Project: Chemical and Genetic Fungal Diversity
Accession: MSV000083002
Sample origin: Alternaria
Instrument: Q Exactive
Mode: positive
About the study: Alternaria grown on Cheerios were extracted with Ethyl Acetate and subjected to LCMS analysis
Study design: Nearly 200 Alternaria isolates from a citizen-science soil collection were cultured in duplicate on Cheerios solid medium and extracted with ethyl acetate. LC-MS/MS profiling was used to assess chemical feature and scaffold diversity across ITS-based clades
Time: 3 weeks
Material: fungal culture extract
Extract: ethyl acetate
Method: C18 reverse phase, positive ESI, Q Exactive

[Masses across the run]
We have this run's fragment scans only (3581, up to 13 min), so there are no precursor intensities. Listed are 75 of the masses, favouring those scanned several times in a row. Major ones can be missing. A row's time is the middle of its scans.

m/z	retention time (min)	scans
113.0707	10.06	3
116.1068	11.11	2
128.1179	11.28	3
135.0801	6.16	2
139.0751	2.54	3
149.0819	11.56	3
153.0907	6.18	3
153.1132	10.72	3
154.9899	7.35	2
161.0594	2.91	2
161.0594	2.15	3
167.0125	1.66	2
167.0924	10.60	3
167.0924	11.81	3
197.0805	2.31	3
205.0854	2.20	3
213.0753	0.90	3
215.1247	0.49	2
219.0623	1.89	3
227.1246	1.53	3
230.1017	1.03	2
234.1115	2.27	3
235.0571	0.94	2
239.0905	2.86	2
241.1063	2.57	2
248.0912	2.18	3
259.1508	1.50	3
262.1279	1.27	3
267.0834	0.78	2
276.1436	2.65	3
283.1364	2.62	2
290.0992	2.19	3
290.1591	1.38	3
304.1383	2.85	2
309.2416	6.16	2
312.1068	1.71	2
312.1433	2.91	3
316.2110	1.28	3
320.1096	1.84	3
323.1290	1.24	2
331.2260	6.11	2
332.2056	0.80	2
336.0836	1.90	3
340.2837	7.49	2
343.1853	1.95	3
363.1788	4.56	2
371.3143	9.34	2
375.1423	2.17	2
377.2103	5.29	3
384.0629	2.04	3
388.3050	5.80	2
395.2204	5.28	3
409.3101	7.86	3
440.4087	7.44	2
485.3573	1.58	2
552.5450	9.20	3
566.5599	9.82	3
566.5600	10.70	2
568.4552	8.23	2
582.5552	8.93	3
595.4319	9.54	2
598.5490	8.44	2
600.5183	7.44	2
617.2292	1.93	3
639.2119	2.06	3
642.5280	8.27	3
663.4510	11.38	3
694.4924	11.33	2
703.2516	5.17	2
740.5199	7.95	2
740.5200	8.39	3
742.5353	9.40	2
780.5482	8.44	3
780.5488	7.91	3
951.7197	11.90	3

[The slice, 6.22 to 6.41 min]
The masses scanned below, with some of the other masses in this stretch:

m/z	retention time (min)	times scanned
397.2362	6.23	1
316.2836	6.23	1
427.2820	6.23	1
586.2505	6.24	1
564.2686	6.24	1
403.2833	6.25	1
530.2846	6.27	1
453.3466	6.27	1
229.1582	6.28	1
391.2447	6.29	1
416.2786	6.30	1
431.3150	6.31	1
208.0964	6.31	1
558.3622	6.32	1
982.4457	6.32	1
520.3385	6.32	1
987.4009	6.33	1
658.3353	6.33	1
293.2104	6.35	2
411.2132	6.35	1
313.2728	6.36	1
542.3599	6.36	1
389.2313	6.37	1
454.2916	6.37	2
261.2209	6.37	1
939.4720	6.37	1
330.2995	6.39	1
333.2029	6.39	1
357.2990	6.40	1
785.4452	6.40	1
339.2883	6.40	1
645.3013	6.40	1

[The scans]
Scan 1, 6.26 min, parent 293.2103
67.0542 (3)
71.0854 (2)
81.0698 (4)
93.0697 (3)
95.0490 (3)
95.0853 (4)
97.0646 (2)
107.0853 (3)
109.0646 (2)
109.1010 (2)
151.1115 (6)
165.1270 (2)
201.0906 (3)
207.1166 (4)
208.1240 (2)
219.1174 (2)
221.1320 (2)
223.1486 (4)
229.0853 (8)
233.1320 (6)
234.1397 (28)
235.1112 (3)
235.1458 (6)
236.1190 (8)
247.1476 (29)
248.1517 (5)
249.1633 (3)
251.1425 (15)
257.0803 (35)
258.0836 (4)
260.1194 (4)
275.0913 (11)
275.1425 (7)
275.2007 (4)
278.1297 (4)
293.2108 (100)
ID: Tentative composition C18H29O3+.

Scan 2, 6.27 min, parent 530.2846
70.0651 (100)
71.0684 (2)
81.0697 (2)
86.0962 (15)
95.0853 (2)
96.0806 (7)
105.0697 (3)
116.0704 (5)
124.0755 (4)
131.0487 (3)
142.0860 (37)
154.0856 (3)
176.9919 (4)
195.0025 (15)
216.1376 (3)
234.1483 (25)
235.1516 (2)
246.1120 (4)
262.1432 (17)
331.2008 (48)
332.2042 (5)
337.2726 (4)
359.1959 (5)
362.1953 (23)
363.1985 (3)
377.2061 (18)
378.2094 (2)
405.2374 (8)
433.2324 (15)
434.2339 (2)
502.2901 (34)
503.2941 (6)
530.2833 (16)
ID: C28H40N3O7+; most likely C28H39N3O7 as [M+H]+. No structure assigned. (p = 1.00).
Assigned peaks:
  530.2833: precursor
  502.2901: C27H40N3O6+
  433.2324: C23H33N2O6+
  405.2374: C22H33N2O5+
  377.2061: C20H29N2O5+
  362.1953: C20H28NO5+
  359.1959: C20H27N2O4+
  331.2008: C19H27N2O3+
  262.1432: C15H20NO3+
  246.1120: C14H16NO3+
  234.1483: C14H20NO2+
  142.0860: C7H12NO2+
  124.0755: C7H10NO+
  116.0704: C5H10NO2+
  96.0806: C6H10N+
  86.0962: C5H12N+
  70.0651: C4H8N+

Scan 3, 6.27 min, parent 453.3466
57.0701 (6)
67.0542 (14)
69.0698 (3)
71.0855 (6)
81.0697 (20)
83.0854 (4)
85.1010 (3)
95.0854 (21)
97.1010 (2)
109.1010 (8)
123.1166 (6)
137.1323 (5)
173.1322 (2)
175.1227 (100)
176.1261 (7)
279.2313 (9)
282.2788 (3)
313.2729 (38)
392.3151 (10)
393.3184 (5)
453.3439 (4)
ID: Tentative composition C29H45N2O2+. A better scan would help confirm this. (p = 0.80).
Assigned peaks:
  453.3439: precursor
  279.2313: C18H31O2+
  175.1227: C11H15N2+
  137.1323: C10H17+
  123.1166: C9H15+
  109.1010: C8H13+
  95.0854: C7H11+
  81.0697: C6H9+
  71.0855: C5H11+
  67.0542: C5H7+
  57.0701: C4H9+

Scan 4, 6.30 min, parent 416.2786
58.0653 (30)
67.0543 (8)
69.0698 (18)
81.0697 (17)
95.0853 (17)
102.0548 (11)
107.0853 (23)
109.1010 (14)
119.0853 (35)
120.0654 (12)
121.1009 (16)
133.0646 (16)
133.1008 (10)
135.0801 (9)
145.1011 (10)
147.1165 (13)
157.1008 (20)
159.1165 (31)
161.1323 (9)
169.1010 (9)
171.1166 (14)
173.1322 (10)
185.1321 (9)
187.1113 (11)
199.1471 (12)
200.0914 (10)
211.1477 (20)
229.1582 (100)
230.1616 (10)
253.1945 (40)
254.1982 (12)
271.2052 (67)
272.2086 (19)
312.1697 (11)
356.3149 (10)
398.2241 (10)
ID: Tentative composition C25H38NO4+. (p = 0.69).
Assigned peaks:
  271.2052: C19H27O+
  253.1945: C19H25+
  229.1582: C16H21O+
  211.1477: C16H19+
  200.0914: C9H14NO4+
  199.1471: C15H19+
  187.1113: C13H15O+
  185.1321: C14H17+
  173.1322: C13H17+
  171.1166: C13H15+
  169.1010: C13H13+
  161.1323: C12H17+
  159.1165: C12H15+
  157.1008: C12H13+
  147.1165: C11H15+
  145.1011: C11H13+
  135.0801: C9H11O+
  133.1008: C10H13+
  133.0646: C9H9O+
  120.0654: C4H10NO3+
  119.0853: C9H11+
  109.1010: C8H13+
  107.0853: C8H11+
  102.0548: C4H8NO2+
  95.0853: C7H11+
  81.0697: C6H9+
  69.0698: C5H9+
  67.0543: C5H7+
  58.0653: C3H8N+

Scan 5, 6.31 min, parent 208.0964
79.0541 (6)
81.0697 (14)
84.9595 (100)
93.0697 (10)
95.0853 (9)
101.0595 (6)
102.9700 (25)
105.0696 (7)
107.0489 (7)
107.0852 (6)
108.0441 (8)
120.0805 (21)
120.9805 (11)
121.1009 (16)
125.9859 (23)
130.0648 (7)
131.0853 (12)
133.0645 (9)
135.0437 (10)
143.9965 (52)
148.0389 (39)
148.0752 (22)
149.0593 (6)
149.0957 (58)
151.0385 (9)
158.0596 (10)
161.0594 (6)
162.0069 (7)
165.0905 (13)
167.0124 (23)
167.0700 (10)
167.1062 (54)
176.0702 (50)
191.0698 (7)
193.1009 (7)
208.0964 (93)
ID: Tentative composition C11H14NO3+.

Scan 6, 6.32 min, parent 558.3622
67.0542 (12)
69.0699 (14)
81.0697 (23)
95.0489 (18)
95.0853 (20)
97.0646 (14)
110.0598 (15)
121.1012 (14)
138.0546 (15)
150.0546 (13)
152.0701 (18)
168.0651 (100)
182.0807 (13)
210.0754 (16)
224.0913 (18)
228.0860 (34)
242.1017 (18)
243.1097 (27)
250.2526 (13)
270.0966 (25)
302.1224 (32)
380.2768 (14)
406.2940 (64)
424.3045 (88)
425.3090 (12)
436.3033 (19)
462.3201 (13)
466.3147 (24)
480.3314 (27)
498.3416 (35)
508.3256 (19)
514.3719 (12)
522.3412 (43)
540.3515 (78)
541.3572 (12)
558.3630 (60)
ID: The ion is C29H52NO9+. (p = 0.96).
Assigned peaks:
  558.3630: precursor
  540.3515: C29H50NO8+
  522.3412: C29H48NO7+
  514.3719: C28H52NO7+
  508.3256: C28H46NO7+
  498.3416: C27H48NO7+
  480.3314: C27H46NO6+
  466.3147: C26H44NO6+
  462.3201: C27H44NO5+
  436.3033: C25H42NO5+
  424.3045: C24H42NO5+
  406.2940: C24H40NO4+
  302.1224: C13H20NO7+
  270.0966: C12H16NO6+
  250.2526: C17H32N+
  243.1097: C11H17NO5+•
  242.1017: C11H16NO5+
  228.0860: C10H14NO5+
  224.0913: C11H14NO4+
  210.0754: C10H12NO4+
  182.0807: C9H12NO3+
  168.0651: C8H10NO3+
  152.0701: C8H10NO2+
  150.0546: C8H8NO2+
  138.0546: C7H8NO2+
  110.0598: C6H8NO+
  97.0646: C6H9O+
  95.0853: C7H11+
  95.0489: C6H7O+
  81.0697: C6H9+
  69.0699: C5H9+
  67.0542: C5H7+

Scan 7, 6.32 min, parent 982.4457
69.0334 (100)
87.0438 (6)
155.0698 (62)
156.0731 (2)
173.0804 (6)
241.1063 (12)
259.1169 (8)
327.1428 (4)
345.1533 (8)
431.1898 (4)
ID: C44H72NO23+; most likely C44H68O23 as [M+NH4]+. No structure assigned. (p = 0.92).
Assigned peaks:
  345.1533: C16H25O8+
  259.1169: C12H19O6+
  241.1063: C12H17O5+
  173.0804: C8H13O4+
  155.0698: C8H11O3+
  87.0438: C4H7O2+
  69.0334: C4H5O+
Candidates for C44H68O23 [M+NH4]+, with the chance of each:
  CC(O)CC(=O)OC(C)CC(=O)OC(C)CC(=O)OC(C)CC(=O)OC(C)CC(=O)OC(C)CC(=O)OC(C)CC(=O)OC(C)CC(=O)OC(C)CC(=O)OC(C)CC(=O)OC(C)CC(=O)O (in silico) (19%)
  something else (81%)

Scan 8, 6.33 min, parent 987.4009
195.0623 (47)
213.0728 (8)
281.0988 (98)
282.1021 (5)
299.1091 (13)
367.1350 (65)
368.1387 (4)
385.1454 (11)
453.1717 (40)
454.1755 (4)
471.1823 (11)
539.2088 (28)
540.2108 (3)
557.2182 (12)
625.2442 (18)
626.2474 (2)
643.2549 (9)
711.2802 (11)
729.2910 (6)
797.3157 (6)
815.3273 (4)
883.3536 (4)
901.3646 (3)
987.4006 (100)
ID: Comes out with scan 7, and together they fit one molecule, C44H68O23, as [M+NH4]+ there and [M+Na]+ here. So this ion is probably C44H68NaO23+.
Assigned peaks:
  987.4006: precursor
  797.3157: C36H54NaO18+
  729.2910: C32H50NaO17+
  711.2802: C32H48NaO16+
  643.2549: C28H44NaO15+
  625.2442: C28H42NaO14+
  557.2182: C24H38NaO13+
  471.1823: C20H32NaO11+
  453.1717: C20H30NaO10+
  385.1454: C16H26NaO9+
  367.1350: C16H24NaO8+
  299.1091: C12H20NaO7+
  281.0988: C12H18NaO6+
  213.0728: C8H14NaO5+
  195.0623: C8H12NaO4+
Candidates for C44H68O23 [M+Na]+, with the chance of each:
  CC(O)CC(=O)OC(C)CC(=O)OC(C)CC(=O)OC(C)CC(=O)OC(C)CC(=O)OC(C)CC(=O)OC(C)CC(=O)OC(C)CC(=O)OC(C)CC(=O)OC(C)CC(=O)OC(C)CC(=O)O (in silico) (22%)
  something else (78%)

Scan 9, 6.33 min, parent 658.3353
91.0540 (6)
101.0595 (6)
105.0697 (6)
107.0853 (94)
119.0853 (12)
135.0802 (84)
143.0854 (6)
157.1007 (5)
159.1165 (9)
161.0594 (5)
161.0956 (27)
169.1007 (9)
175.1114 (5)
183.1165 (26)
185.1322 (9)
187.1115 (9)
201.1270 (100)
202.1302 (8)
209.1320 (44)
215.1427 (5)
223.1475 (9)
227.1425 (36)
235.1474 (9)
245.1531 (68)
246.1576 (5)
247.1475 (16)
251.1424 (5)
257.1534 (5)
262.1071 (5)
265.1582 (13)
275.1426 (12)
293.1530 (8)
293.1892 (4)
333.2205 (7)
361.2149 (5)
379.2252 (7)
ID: Formula candidates: C39H48NO8+, score 0.52. Top candidate: [M+H]+ of C39H47NO8. If C39H48NO8+: fragment formulas: 379.2252 C25H31O3+, 361.2149 C25H29O2+, 333.2205 C24H29O+, 293.1892 C21H25O+, 293.1530 C20H21O2+, 275.1426 C20H19O+, 265.1582 C19H21O+, 262.1071 C14H16NO4+, 257.1534 C17H21O2+, 251.1424 C18H19O+, 247.1475 C19H19+, 245.1531 C16H21O2+, 235.1474 C18H19+, 227.1425 C16H19O+, 223.1475 C17H19+, 215.1427 C15H19O+, 209.1320 C16H17+, 201.1270 C14H17O+, 187.1115 C13H15O+, 185.1322 C14H17+, 183.1165 C14H15+, 175.1114 C12H15O+, 169.1007 C13H13+, 161.0956 C11H13O+, 161.0594 C10H9O2+, 159.1165 C12H15+, 157.1007 C12H13+, 143.0854 C11H11+, 135.0802 C9H11O+, 119.0853 C9H11+, 107.0853 C8H11+, 105.0697 C8H9+, 101.0595 C5H9O2+, 91.0540 C7H7+. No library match.

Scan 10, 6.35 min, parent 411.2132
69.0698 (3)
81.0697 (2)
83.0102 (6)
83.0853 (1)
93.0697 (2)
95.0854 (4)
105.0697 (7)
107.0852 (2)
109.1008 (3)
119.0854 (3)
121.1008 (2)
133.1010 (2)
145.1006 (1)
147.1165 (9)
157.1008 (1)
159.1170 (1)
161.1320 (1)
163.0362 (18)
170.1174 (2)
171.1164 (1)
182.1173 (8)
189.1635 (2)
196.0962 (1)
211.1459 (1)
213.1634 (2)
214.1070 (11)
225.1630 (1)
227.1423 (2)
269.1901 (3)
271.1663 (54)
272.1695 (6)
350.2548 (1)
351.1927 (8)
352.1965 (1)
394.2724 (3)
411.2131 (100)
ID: C23H32NaO5+; most likely C23H32O5 as [M+Na]+. No structure assigned. (p = 0.90).
Assigned peaks:
  411.2131: precursor
  351.1927: C21H28NaO3+
  271.1663: C16H24NaO2+
  269.1901: C19H25O+
  163.0362: C7H8NaO3+
  147.1165: C11H15+
  119.0854: C9H11+
  109.1008: C8H13+
  107.0852: C8H11+
  105.0697: C8H9+
  95.0854: C7H11+
  83.0102: C2H4NaO2+
  81.0697: C6H9+
  69.0698: C5H9+
Candidates for C23H32O5 [M+Na]+, with the chance of each:
  Tricycloalternarene b, CC(=O)OCC(C)=CCCC(C)C1=CCC2(C)OC3=C(CC12)C(=O)C(O)CC3 (11%)
  something else (89%)

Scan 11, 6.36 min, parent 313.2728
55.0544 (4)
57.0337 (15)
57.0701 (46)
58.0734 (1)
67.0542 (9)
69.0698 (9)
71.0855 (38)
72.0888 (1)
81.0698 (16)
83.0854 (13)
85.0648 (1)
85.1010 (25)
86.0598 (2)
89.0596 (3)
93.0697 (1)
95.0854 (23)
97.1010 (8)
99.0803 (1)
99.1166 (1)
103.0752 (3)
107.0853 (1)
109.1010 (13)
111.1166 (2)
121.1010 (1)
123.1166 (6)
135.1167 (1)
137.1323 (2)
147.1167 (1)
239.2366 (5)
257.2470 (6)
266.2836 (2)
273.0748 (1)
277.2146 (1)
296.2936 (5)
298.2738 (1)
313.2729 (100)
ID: The ion is C19H37O3+. (p = 1.00).
Assigned peaks:
  313.2729: precursor
  257.2470: C16H33O2+
  239.2366: C16H31O+
  137.1323: C10H17+
  123.1166: C9H15+
  111.1166: C8H15+
  109.1010: C8H13+
  103.0752: C5H11O2+
  97.1010: C7H13+
  95.0854: C7H11+
  85.1010: C6H13+
  83.0854: C6H11+
  81.0698: C6H9+
  71.0855: C5H11+
  69.0698: C5H9+
  67.0542: C5H7+
  57.0701: C4H9+
  57.0337: C3H5O+
  55.0544: C4H7+

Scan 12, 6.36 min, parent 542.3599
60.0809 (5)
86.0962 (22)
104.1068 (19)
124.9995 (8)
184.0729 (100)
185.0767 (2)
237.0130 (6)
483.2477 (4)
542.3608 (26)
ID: The ion is C29H53NO6P+. (p = 0.99).
Assigned peaks:
  542.3608: precursor
  184.0729: C5H15NO4P+
  124.9995: C2H6O4P+
  104.1068: C5H14NO+
  86.0962: C5H12N+
  60.0809: C3H10N+
Candidates for C29H53NO6P [M]+, with the chance of each:
  CCCCCC=CCC=CCC=CCC=CCCCC(=O)OC(CC)COP(=O)(O)OCC[N+](C)(C)C (10%)
  CC(CCC(=O)O)C1CCC2C3CCC4CC(OP(=O)(O)OCC[N+](C)(C)C)CCC4(C)C3CCC12C (4%)
  something else (86%)

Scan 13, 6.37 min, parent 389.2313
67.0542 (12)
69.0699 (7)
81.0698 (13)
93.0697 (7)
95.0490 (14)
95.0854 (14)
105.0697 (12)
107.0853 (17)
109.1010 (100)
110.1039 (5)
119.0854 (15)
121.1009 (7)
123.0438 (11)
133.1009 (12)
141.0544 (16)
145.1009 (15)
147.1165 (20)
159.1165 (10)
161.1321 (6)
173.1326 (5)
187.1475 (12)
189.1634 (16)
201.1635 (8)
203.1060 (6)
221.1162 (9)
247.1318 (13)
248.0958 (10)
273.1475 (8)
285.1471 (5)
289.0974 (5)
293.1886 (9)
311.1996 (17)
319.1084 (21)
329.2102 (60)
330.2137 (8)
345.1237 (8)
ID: Comes out with scan 10, and the two masses fit one molecule, C23H32O5, as [M+Na]+ there and [M+H]+ here. So this ion is probably C23H33O5+.
Assigned peaks:
  329.2102: C21H29O3+
  311.1996: C21H27O2+
  293.1886: C21H25O+
  285.1471: C18H21O3+
  273.1475: C17H21O3+
  247.1318: C15H19O3+
  221.1162: C13H17O3+
  203.1060: C13H15O2+
  201.1635: C15H21+
  189.1634: C14H21+
  187.1475: C14H19+
  173.1326: C13H17+
  161.1321: C12H17+
  159.1165: C12H15+
  147.1165: C11H15+
  145.1009: C11H13+
  141.0544: C7H9O3+
  133.1009: C10H13+
  123.0438: C7H7O2+
  119.0854: C9H11+
  109.1010: C8H13+
  107.0853: C8H11+
  105.0697: C8H9+
  95.0854: C7H11+
  95.0490: C6H7O+
  93.0697: C7H9+
  81.0698: C6H9+
  69.0699: C5H9+
  67.0542: C5H7+
Candidates for C23H32O5 [M+H]+, with the chance of each:
  Tricycloalternarene b, CC(=O)OCC(C)=CCCC(C)C1=CCC2(C)OC3=C(CC12)C(=O)C(O)CC3 (11%)
  CC(=O)OC(C)(C)C=CCC(C)C1=CCC2(C)OC3=C(CC12)C(=O)C(O)CC3 (in silico) (4%)
  CC(=O)OCC(C)=CCCC(C)C1=CCC2(C)OC3=C(CC12)C(=O)CCC3O (in silico) (4%)
  something else (81%)

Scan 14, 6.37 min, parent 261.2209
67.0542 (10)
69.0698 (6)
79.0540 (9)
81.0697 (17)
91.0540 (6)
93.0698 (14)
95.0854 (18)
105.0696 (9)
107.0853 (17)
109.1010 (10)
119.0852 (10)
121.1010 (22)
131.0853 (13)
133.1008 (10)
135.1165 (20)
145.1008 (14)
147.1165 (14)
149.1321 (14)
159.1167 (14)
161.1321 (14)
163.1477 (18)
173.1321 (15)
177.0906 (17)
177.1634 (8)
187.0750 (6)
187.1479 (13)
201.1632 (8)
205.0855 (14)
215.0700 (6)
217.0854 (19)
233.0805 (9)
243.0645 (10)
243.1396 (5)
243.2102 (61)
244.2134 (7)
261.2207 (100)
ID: The ion is C18H29O+. (p = 1.00).
Assigned peaks:
  261.2207: precursor
  243.2102: C18H27+
  201.1632: C15H21+
  187.1479: C14H19+
  177.1634: C13H21+
  173.1321: C13H17+
  163.1477: C12H19+
  161.1321: C12H17+
  159.1167: C12H15+
  149.1321: C11H17+
  147.1165: C11H15+
  145.1008: C11H13+
  135.1165: C10H15+
  133.1008: C10H13+
  131.0853: C10H11+
  119.0852: C9H11+
  109.1010: C8H13+
  107.0853: C8H11+
  105.0696: C8H9+
  95.0854: C7H11+
  93.0698: C7H9+
  91.0540: C7H7+
  81.0697: C6H9+
  79.0540: C6H7+
  69.0698: C5H9+
  67.0542: C5H7+

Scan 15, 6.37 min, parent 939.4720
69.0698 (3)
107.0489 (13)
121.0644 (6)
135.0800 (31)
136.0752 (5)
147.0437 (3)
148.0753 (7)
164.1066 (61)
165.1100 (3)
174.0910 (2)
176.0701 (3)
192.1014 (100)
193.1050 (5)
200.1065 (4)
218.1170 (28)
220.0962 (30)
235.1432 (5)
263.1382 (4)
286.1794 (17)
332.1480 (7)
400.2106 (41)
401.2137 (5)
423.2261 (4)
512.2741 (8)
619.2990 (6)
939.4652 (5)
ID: Fragments with one fitting formula: 164.1066 C10H14NO+, 135.0800 C9H11O+, 121.0644 C8H9O+, 107.0489 C7H7O+. No confident formula. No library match.

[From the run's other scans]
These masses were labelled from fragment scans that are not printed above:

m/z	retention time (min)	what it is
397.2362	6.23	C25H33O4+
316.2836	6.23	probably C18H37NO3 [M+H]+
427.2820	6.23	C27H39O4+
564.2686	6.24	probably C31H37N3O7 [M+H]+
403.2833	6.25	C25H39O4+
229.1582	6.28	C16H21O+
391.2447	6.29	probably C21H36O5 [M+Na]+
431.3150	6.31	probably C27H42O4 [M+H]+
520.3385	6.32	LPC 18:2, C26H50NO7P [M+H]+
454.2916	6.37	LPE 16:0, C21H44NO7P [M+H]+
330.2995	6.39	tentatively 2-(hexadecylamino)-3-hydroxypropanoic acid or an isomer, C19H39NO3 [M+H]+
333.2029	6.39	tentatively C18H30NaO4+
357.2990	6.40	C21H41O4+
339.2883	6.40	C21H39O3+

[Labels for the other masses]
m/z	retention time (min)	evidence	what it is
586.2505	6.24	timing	probably [M+Na]+ of the molecule that gives 564.2686 (C31H37N3O7)
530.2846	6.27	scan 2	probably C28H39N3O7 [M+H]+
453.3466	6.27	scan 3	tentatively C29H45N2O2+
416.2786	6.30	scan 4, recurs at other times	tentatively C25H38NO4+ (perhaps background, or a peak's tail)
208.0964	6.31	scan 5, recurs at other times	tentatively C11H14NO3+ (perhaps background, or a peak's tail)
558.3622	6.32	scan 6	C29H52NO9+
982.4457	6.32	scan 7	probably C44H68O23 [M+NH4]+
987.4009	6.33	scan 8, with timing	probably [M+Na]+ of the molecule that gives 982.4457 (C44H68O23)
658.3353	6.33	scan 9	unknown
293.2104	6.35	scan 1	tentatively C18H29O3+
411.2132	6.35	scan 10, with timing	probably [M+Na]+ of the molecule that gives 389.2313 (C23H32O5)
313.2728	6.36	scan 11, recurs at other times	C19H37O3+ (perhaps background, or a peak's tail)
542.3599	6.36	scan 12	C29H53NO6P+
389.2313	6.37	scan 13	probably C23H32O5 [M+H]+
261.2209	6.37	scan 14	C18H29O+
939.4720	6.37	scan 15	unknown
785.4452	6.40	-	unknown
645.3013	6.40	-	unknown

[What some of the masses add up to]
- At 6.24 min, 2 masses probably come from one molecule, C31H37N3O7: 564.2686 [M+H]+ and 586.2505 [M+Na]+.
- At 6.32 min, 2 masses probably come from one molecule, C44H68O23: 982.4457 [M+NH4]+ and 987.4009 [M+Na]+.
- At 6.37 min, 2 masses probably come from one molecule, C23H32O5: 389.2313 [M+H]+ and 411.2132 [M+Na]+.